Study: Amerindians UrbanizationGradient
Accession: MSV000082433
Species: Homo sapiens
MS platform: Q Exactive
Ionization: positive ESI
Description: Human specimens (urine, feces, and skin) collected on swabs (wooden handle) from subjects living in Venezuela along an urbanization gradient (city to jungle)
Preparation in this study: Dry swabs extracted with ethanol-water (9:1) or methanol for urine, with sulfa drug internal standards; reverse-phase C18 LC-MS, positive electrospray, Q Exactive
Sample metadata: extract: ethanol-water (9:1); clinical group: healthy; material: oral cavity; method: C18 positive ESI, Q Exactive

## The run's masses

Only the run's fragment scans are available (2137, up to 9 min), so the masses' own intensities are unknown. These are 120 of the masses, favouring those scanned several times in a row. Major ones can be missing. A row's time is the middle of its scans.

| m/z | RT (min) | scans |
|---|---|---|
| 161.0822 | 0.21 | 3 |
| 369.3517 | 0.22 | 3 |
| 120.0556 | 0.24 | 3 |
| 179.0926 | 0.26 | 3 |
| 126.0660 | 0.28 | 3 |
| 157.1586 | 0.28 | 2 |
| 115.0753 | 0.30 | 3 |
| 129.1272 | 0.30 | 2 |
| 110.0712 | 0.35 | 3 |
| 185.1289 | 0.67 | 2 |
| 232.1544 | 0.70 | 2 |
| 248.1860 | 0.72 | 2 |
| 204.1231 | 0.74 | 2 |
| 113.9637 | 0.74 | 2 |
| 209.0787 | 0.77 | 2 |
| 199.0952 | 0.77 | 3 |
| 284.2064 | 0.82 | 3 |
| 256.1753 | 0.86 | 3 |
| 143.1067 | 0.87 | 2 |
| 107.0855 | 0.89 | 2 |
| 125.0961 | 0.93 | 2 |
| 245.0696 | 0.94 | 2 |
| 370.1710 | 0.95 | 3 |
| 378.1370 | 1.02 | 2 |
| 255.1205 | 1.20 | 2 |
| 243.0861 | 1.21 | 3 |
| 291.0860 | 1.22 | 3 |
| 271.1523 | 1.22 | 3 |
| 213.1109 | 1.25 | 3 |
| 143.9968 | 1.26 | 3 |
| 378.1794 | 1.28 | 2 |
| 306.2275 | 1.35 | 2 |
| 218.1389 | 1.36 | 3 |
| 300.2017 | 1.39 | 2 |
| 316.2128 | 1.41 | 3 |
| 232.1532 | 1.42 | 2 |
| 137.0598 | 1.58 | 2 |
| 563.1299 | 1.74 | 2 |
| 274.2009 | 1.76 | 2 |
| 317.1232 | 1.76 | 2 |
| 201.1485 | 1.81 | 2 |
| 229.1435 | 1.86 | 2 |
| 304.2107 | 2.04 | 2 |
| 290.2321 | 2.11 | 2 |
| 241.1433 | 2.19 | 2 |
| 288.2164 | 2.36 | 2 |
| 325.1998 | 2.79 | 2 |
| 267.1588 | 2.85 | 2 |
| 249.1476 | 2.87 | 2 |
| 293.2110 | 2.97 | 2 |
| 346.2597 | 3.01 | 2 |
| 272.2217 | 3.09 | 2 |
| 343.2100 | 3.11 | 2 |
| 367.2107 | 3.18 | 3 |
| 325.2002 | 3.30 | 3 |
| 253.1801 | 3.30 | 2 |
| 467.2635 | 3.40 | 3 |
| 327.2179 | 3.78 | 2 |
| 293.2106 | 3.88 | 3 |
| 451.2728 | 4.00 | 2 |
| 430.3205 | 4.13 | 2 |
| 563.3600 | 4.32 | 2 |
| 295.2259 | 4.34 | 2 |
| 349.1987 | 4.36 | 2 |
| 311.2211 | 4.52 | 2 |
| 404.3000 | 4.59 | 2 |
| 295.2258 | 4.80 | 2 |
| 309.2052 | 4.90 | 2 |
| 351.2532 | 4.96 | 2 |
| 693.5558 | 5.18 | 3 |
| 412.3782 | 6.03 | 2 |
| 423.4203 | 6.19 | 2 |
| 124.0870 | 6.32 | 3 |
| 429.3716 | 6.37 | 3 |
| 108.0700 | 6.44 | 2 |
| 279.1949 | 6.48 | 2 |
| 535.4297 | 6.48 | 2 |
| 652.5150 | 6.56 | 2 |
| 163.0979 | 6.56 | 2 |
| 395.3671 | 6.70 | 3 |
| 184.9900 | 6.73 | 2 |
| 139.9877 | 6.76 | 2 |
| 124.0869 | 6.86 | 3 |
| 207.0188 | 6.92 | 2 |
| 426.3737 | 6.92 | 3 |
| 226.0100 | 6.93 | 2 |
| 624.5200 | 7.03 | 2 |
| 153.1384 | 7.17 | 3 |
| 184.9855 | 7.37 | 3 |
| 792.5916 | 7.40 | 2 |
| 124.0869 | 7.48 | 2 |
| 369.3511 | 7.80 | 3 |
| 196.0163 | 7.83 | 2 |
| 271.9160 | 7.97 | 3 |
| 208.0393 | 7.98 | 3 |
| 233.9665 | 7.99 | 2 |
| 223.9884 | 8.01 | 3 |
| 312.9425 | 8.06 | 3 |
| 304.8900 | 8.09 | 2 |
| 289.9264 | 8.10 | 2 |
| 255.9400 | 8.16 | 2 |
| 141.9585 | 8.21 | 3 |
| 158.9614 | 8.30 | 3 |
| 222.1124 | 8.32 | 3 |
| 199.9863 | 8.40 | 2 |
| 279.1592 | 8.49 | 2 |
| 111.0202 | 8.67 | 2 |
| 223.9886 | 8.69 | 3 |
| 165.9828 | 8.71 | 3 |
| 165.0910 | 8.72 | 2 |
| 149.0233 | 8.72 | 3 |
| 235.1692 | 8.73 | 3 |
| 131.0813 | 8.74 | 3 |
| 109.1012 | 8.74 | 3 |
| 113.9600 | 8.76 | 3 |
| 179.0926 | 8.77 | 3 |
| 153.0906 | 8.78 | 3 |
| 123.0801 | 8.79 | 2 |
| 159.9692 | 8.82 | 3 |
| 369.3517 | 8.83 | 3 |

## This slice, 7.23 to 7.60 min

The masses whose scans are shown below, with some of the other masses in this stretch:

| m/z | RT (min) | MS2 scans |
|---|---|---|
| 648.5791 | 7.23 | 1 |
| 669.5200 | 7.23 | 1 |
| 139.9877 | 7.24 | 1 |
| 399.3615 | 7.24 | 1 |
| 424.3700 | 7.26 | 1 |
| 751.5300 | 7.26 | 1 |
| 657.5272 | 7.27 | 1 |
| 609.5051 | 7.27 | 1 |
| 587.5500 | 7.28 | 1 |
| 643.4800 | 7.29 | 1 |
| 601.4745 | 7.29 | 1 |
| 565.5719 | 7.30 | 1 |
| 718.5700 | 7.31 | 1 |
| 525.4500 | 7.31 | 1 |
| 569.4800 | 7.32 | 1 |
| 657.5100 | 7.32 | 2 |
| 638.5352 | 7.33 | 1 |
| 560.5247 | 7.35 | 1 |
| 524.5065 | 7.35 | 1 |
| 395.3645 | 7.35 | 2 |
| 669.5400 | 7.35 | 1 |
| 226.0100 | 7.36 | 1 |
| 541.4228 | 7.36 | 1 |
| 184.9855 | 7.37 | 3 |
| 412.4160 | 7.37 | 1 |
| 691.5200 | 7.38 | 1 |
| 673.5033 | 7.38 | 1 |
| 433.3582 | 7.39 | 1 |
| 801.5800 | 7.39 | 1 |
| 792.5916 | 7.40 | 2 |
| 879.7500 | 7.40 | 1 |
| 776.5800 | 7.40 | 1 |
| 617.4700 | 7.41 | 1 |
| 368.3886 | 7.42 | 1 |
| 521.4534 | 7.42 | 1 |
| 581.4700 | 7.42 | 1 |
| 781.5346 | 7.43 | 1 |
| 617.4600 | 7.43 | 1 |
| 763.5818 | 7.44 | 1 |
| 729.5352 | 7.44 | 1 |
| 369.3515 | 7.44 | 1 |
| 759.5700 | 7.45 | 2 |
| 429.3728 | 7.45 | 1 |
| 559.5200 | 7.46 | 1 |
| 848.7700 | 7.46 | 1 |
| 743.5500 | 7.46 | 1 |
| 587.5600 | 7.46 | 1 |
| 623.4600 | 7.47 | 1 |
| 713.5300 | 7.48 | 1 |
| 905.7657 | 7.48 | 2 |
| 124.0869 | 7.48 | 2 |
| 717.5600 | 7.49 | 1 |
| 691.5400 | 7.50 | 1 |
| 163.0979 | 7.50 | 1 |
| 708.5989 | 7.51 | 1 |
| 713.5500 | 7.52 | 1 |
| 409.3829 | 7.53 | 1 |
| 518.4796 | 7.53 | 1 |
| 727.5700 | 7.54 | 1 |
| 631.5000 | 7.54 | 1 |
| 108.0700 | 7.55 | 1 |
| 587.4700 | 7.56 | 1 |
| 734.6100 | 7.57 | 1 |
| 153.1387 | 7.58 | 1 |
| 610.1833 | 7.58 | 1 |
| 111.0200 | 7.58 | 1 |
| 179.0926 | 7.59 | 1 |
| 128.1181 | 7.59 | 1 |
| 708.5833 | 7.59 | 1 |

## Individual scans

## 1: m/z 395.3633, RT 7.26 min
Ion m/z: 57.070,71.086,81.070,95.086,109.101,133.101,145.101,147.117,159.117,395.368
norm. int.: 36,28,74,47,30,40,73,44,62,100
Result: Low-mass fragments fit 159.117 C12H15+, 147.117 C11H15+, 145.101 C11H13+, 109.101 C8H13+, 95.086 C7H11+, 81.070 C6H9+, 71.086 C5H11+, 57.070 C4H9+. No confident formula. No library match.

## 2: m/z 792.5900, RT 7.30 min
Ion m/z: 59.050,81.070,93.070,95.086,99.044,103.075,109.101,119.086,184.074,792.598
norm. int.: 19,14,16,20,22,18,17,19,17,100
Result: [M+H]+ of PC O-38:6, C46H82NO7P (rule-based lipid annotation). Sum composition; the individual chains are not resolved.
Peak assignments:
59.050 C3H7O+
81.070 C6H9+
93.070 C7H9+
95.086 C7H11+
99.044 C5H7O2+
103.075 C5H11O2+
109.101 C8H13+
119.086 C9H11+
184.074 C5H15NO4P+
792.598 precursor

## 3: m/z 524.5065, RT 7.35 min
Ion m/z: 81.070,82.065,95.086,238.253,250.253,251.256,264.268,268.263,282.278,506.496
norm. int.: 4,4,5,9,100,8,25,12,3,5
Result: Ion C33H66NO3+, likely [M+H]+ of C33H65NO3; structure open. Confidence 0.97. Likely class: Sphingolipids.
Peak assignments:
82.065 C5H8N+
95.086 C7H11+
238.253 C16H32N+
250.253 C17H32N+
264.268 C18H34N+
268.263 C17H34NO+
506.496 C33H64NO2+ loss of H2O

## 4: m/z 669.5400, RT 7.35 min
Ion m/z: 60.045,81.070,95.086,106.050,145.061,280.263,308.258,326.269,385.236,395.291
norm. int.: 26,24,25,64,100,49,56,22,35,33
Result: Ion C38H73N2O7+, likely [M+H]+ of C38H72N2O7; structure open. Confidence 0.97. Likely class: Carboxylic acids and derivatives.
Peak assignments:
60.045 C2H6NO+
81.070 C6H9+
95.086 C7H11+
106.050 C3H8NO3+
145.061 C5H9N2O3+
280.263 C18H34NO+
308.258 C19H34NO2+
326.269 C19H36NO3+
385.236 C19H33N2O6+
395.291 C22H39N2O4+
Structure candidates for C38H72N2O7 [M+H]+, most likely first:
CC(C)CCCCCCCCCCCCC(=O)OC(CCCCCCCCCCCC(C)C)CC(=O)NCC(=O)NC(CO)C(=O)O (in silico): 0.07
CCCCCCCCCCCCCCC(=O)OC(CCCCCCCCC)CCCCCCCC(=O)NCC(=O)NC(CO)C(=O)O: 0.03
CC(C)CCCCCCCCCCCCC(CC(=O)NCC(=O)NC(CO)C(=O)O)OC(=O)CCCCCCCCCCCC(C)C (in silico): 0.03
other: 0.87

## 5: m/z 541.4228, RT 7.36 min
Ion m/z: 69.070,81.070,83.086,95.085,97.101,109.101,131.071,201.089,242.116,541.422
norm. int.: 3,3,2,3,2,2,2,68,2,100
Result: Best ion formula, uncertain: C33H58NaO4+. This ion alone may not settle the call. Confidence 0.71.
Peak assignments:
81.070 C6H9+
201.089 C11H14NaO2+
541.422 precursor

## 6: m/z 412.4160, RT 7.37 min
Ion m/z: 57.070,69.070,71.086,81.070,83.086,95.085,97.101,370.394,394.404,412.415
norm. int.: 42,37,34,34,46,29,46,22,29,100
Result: Best ion formula, uncertain: C26H54NO2+. Confidence 0.81.
Peak assignments:
57.070 C4H9+
69.070 C5H9+
71.086 C5H11+
81.070 C6H9+
83.086 C6H11+
95.085 C7H11+
97.101 C7H13+
394.404 C26H52NO+ loss of H2O
412.415 precursor

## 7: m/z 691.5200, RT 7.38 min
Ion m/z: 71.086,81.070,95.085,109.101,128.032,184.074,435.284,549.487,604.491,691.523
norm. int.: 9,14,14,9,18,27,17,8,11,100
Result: Elutes with scan 4, and the two masses fit one molecule, C38H72N2O7, as [M+H]+ there and [M+Na]+ here. Going by this scan only: Low-mass fragments fit 109.101 C8H13+, 95.085 C7H11+, 81.070 C6H9+, 71.086 C5H11+. No confident formula. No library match.

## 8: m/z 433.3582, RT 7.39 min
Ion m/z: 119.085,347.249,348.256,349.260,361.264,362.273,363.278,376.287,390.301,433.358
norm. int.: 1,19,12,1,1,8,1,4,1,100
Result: Best ion formula, uncertain: C30H45N2+. Confidence 0.63.
Peak assignments:
119.085 C9H11+
347.249 C24H31N2+ loss of C6H14
348.256 C24H32N2+•
361.264 C25H33N2+ loss of C5H12
362.273 C25H34N2+•
376.287 C26H36N2+•
433.358 precursor
Structure candidates for C30H44N2 [M+H]+, most likely first:
1,2,3-trihexylphenazine, CCCCCCc1cc2nc3ccccc3nc2c(CCCCCC)c1CCCCCC: 0.04
2,3,4-trihexyl-1,10-phenanthroline, CCCCCCc1nc2c(ccc3cccnc32)c(CCCCCC)c1CCCCCC: 0.03
2,3,4,7,8,9-hexapropyl-1,10-phenanthroline, CCCc1nc2c(ccc3c(CCC)c(CCC)c(CCC)nc32)c(CCC)c1CCC: 0.03
other: 0.90

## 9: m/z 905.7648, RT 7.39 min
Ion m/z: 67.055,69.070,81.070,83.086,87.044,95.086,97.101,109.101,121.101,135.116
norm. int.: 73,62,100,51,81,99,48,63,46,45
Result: Low-mass fragments fit 109.101 C8H13+, 97.101 C7H13+, 95.086 C7H11+, 87.044 C4H7O2+, 83.086 C6H11+, 81.070 C6H9+, 69.070 C5H9+, 67.055 C5H7+. No confident formula. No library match.

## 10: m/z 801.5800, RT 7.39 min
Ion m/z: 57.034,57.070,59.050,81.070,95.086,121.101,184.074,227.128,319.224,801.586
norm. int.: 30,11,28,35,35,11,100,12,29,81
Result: Low-mass fragments fit 95.086 C7H11+, 81.070 C6H9+, 59.050 C3H7O+, 57.070 C4H9+, 57.034 C3H5O+. No confident formula. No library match.

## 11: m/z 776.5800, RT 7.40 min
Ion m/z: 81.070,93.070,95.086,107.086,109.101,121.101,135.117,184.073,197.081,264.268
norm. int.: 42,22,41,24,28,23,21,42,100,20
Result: Low-mass fragments fit 109.101 C8H13+, 107.086 C8H11+, 95.086 C7H11+, 93.070 C7H9+, 81.070 C6H9+. No confident formula. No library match.

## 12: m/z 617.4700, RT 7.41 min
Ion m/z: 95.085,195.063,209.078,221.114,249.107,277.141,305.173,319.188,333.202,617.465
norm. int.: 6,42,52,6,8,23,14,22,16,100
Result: Low-mass fragments fit 95.085 C7H11+. No confident formula. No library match.

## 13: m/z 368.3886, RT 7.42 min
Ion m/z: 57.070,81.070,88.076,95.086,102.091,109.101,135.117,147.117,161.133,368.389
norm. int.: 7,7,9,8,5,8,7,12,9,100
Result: Ion formula C24H50NO+; adduct and structure open. Confidence 0.98. Likely class: Fatty Acyls. This scan alone may not settle the call.
Peak assignments:
57.070 C4H9+
81.070 C6H9+
88.076 C4H10NO+
95.086 C7H11+
102.091 C5H12NO+
109.101 C8H13+
368.389 precursor

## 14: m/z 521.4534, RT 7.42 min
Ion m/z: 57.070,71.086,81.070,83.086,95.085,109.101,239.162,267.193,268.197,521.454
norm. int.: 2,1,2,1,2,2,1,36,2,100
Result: Low-mass fragments fit 95.085 C7H11+, 81.070 C6H9+. Candidate ion formulas, none certain: C31H62NaO4+, score 0.23. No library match.

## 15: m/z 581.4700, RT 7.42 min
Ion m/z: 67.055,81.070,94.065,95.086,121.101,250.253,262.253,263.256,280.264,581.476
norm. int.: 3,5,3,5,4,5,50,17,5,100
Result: Low-mass fragments fit 95.086 C7H11+, 94.065 C6H8N+, 81.070 C6H9+, 67.055 C5H7+. No confident formula. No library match.

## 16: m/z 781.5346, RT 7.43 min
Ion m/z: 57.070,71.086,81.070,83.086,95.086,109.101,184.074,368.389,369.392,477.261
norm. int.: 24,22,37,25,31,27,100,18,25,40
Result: Low-mass fragments fit 109.101 C8H13+, 95.086 C7H11+, 83.086 C6H11+, 81.070 C6H9+, 71.086 C5H11+, 57.070 C4H9+. No confident formula. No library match.

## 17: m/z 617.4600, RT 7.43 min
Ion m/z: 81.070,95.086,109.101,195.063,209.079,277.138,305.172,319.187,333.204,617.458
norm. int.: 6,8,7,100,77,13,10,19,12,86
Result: Low-mass fragments fit 109.101 C8H13+, 95.086 C7H11+, 81.070 C6H9+. No confident formula. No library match.

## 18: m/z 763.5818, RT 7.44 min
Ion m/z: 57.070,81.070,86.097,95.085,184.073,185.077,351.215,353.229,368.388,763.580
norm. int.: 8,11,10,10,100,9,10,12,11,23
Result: Low-mass fragments fit 95.085 C7H11+, 86.097 C5H12N+, 81.070 C6H9+, 57.070 C4H9+. No confident formula. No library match.

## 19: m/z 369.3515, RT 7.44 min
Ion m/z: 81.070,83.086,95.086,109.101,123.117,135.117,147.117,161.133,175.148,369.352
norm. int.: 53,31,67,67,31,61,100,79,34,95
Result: Ion formula C27H45+; adduct and structure open. Confidence 1.00. Likely class: Steroids and steroid derivatives.
Peak assignments:
81.070 C6H9+
83.086 C6H11+
95.086 C7H11+
109.101 C8H13+
123.117 C9H15+
147.117 C11H15+
161.133 C12H17+
175.148 C13H19+
369.352 precursor

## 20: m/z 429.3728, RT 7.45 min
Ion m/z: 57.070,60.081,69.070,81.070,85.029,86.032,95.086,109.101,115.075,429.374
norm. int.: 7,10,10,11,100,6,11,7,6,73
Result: Best ion formula, uncertain: C29H49O2+. This scan alone may not settle the call. Confidence 0.75.
Peak assignments:
57.070 C4H9+
69.070 C5H9+
81.070 C6H9+
85.029 C4H5O2+
95.086 C7H11+
109.101 C8H13+
115.075 C6H11O2+
429.374 precursor

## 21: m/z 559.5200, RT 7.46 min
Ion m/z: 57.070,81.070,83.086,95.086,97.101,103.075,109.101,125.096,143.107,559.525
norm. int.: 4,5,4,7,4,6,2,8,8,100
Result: Low-mass fragments fit 125.096 C8H13O+, 109.101 C8H13+, 97.101 C7H13+, 95.086 C7H11+, 83.086 C6H11+, 81.070 C6H9+, 57.070 C4H9+. Candidate ion formulas, none certain: C36H67N2O2+, score 0.46. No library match.

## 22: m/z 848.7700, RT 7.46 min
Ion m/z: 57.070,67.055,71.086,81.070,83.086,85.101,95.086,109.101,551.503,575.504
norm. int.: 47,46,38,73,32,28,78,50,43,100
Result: Level 3: TG 50:2 | C53H98O6 | [M+NH4]+. Only the total of carbons and double bonds is known.
Peak assignments:
57.070 C4H9+
67.055 C5H7+
71.086 C5H11+
81.070 C6H9+
83.086 C6H11+
85.101 C6H13+
95.086 C7H11+
109.101 C8H13+
551.503 C35H67O4+
575.504 C37H67O4+

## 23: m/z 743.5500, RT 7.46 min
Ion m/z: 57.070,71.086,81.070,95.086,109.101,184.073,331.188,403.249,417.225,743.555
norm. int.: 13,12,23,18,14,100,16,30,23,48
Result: Low-mass fragments fit 109.101 C8H13+, 95.086 C7H11+, 81.070 C6H9+, 71.086 C5H11+, 57.070 C4H9+. No confident formula. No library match.

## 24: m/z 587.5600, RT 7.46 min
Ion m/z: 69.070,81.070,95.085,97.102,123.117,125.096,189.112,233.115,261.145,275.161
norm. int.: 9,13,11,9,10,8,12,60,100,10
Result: Low-mass fragments fit 123.117 C9H15+, 97.102 C7H13+, 95.085 C7H11+, 81.070 C6H9+, 69.070 C5H9+. No confident formula. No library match.

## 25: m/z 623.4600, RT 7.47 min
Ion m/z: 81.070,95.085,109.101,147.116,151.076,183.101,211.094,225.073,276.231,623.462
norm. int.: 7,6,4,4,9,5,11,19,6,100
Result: Low-mass fragments fit 147.116 C11H15+, 109.101 C8H13+, 95.085 C7H11+, 81.070 C6H9+. No confident formula. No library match.

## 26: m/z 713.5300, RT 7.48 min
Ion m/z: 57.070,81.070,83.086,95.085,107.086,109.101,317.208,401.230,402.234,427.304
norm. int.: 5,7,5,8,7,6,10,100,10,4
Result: Low-mass fragments fit 109.101 C8H13+, 107.086 C8H11+, 95.085 C7H11+, 83.086 C6H11+, 81.070 C6H9+, 57.070 C4H9+. Candidate ion formulas, none certain: C39H73N2O9+, score 0.23. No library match.

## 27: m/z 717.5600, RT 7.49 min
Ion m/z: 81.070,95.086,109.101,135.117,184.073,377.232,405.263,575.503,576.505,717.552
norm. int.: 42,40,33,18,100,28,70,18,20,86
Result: Low-mass fragments fit 109.101 C8H13+, 95.086 C7H11+, 81.070 C6H9+. No confident formula. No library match.

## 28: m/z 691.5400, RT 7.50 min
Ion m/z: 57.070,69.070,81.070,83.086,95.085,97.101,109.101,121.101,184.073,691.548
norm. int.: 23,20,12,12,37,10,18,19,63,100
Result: Low-mass fragments fit 109.101 C8H13+, 97.101 C7H13+, 95.085 C7H11+, 83.086 C6H11+, 81.070 C6H9+, 69.070 C5H9+, 57.070 C4H9+. Candidate ion formulas, none certain: C37H76N2O7P+, score 0.14. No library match.

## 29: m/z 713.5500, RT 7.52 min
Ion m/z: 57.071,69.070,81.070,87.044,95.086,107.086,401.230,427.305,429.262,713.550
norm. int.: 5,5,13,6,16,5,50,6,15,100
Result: Low-mass fragments fit 107.086 C8H11+, 95.086 C7H11+, 87.044 C4H7O2+, 81.070 C6H9+, 69.070 C5H9+, 57.071 C4H9+. No confident formula. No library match.

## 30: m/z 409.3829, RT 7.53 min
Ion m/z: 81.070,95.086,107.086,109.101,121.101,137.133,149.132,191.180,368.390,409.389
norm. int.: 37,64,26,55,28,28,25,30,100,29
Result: Ion formula C30H49+; adduct and structure open. Confidence 1.00.
Peak assignments:
81.070 C6H9+
95.086 C7H11+
107.086 C8H11+
109.101 C8H13+
137.133 C10H17+
149.132 C11H17+
191.180 C14H23+

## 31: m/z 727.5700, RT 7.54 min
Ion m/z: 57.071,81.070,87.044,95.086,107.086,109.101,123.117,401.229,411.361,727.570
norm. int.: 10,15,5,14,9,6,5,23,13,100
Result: Low-mass fragments fit 123.117 C9H15+, 109.101 C8H13+, 107.086 C8H11+, 95.086 C7H11+, 87.044 C4H7O2+, 81.070 C6H9+, 57.071 C4H9+. No confident formula. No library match.

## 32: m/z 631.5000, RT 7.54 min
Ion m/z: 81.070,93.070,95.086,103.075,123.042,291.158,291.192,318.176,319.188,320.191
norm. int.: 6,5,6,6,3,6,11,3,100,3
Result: Low-mass fragments fit 95.086 C7H11+, 93.070 C7H9+, 81.070 C6H9+. No confident formula. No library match.

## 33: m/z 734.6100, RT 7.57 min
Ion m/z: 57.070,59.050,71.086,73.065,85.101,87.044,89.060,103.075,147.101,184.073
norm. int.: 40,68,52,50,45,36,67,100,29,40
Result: Low-mass fragments fit 89.060 C4H9O2+, 87.044 C4H7O2+, 85.101 C6H13+, 73.065 C4H9O+, 71.086 C5H11+, 59.050 C3H7O+, 57.070 C4H9+. Often a marker: 89.060 (polyethylene glycol unit); isomers are possible. No confident formula. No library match.

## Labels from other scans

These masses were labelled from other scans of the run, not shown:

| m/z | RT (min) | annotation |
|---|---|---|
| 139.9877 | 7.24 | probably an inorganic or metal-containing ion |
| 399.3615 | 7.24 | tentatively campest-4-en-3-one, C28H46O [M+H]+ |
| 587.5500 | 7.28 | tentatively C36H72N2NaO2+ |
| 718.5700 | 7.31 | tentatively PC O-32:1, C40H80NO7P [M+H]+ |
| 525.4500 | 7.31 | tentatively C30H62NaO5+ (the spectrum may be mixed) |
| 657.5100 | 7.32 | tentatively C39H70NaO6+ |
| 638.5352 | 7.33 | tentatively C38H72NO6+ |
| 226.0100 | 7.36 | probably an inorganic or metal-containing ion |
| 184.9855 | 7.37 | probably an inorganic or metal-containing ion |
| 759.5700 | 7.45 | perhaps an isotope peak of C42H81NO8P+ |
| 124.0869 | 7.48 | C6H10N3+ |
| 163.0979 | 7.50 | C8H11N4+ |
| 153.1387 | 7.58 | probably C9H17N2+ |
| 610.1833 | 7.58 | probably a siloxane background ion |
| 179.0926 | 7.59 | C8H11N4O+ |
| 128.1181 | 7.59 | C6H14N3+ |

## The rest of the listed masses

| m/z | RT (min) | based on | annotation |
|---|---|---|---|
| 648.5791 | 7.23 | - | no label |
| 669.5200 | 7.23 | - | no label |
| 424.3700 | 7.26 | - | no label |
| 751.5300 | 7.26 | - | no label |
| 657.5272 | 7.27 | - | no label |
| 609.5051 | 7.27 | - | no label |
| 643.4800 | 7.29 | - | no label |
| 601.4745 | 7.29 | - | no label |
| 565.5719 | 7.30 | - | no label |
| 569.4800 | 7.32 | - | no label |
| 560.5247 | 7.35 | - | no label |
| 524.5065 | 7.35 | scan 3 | probably C33H65NO3 [M+H]+ |
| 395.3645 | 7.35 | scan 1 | no label |
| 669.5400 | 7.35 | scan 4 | probably C38H72N2O7 [M+H]+ |
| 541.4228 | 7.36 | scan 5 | tentatively C33H58NaO4+ |
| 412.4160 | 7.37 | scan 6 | tentatively C26H54NO2+ |
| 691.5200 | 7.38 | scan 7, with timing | probably [M+Na]+ of the molecule that gives 669.5400 (C38H72N2O7) |
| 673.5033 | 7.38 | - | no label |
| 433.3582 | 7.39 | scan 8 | tentatively C30H45N2+ |
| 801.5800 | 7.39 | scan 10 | no label |
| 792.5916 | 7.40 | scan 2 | PC O-38:6, C46H82NO7P [M+H]+ |
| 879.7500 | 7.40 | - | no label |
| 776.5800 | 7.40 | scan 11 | no label |
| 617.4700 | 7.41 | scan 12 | no label |
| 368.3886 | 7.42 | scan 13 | probably C24H50NO+ |
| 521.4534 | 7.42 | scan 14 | no label |
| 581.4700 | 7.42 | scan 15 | no label |
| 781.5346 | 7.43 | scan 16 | no label |
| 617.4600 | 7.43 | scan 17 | no label |
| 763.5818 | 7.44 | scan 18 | no label |
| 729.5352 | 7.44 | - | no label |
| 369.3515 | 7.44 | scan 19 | C27H45+ |
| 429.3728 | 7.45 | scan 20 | tentatively C29H49O2+ |
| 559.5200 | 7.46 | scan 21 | no label |
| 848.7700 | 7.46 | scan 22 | TG 50:2, C53H98O6 [M+NH4]+ |
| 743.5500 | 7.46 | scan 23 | no label |
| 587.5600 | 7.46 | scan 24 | no label |
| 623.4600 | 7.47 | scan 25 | no label |
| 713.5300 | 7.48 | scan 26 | no label |
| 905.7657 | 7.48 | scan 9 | no label |
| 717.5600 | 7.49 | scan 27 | no label |
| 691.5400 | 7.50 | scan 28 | no label |
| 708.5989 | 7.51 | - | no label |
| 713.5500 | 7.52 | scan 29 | no label |
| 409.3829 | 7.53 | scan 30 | C30H49+ |
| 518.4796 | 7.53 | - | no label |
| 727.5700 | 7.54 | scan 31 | no label |
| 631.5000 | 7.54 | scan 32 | no label |
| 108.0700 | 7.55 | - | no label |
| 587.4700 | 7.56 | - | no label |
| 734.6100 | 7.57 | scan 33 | no label |
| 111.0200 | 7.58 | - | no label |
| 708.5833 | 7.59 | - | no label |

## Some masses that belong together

- At 7.35 min, 2 masses probably come from one molecule, C38H72N2O7: 669.5400 [M+H]+ and 691.5200 [M+Na]+.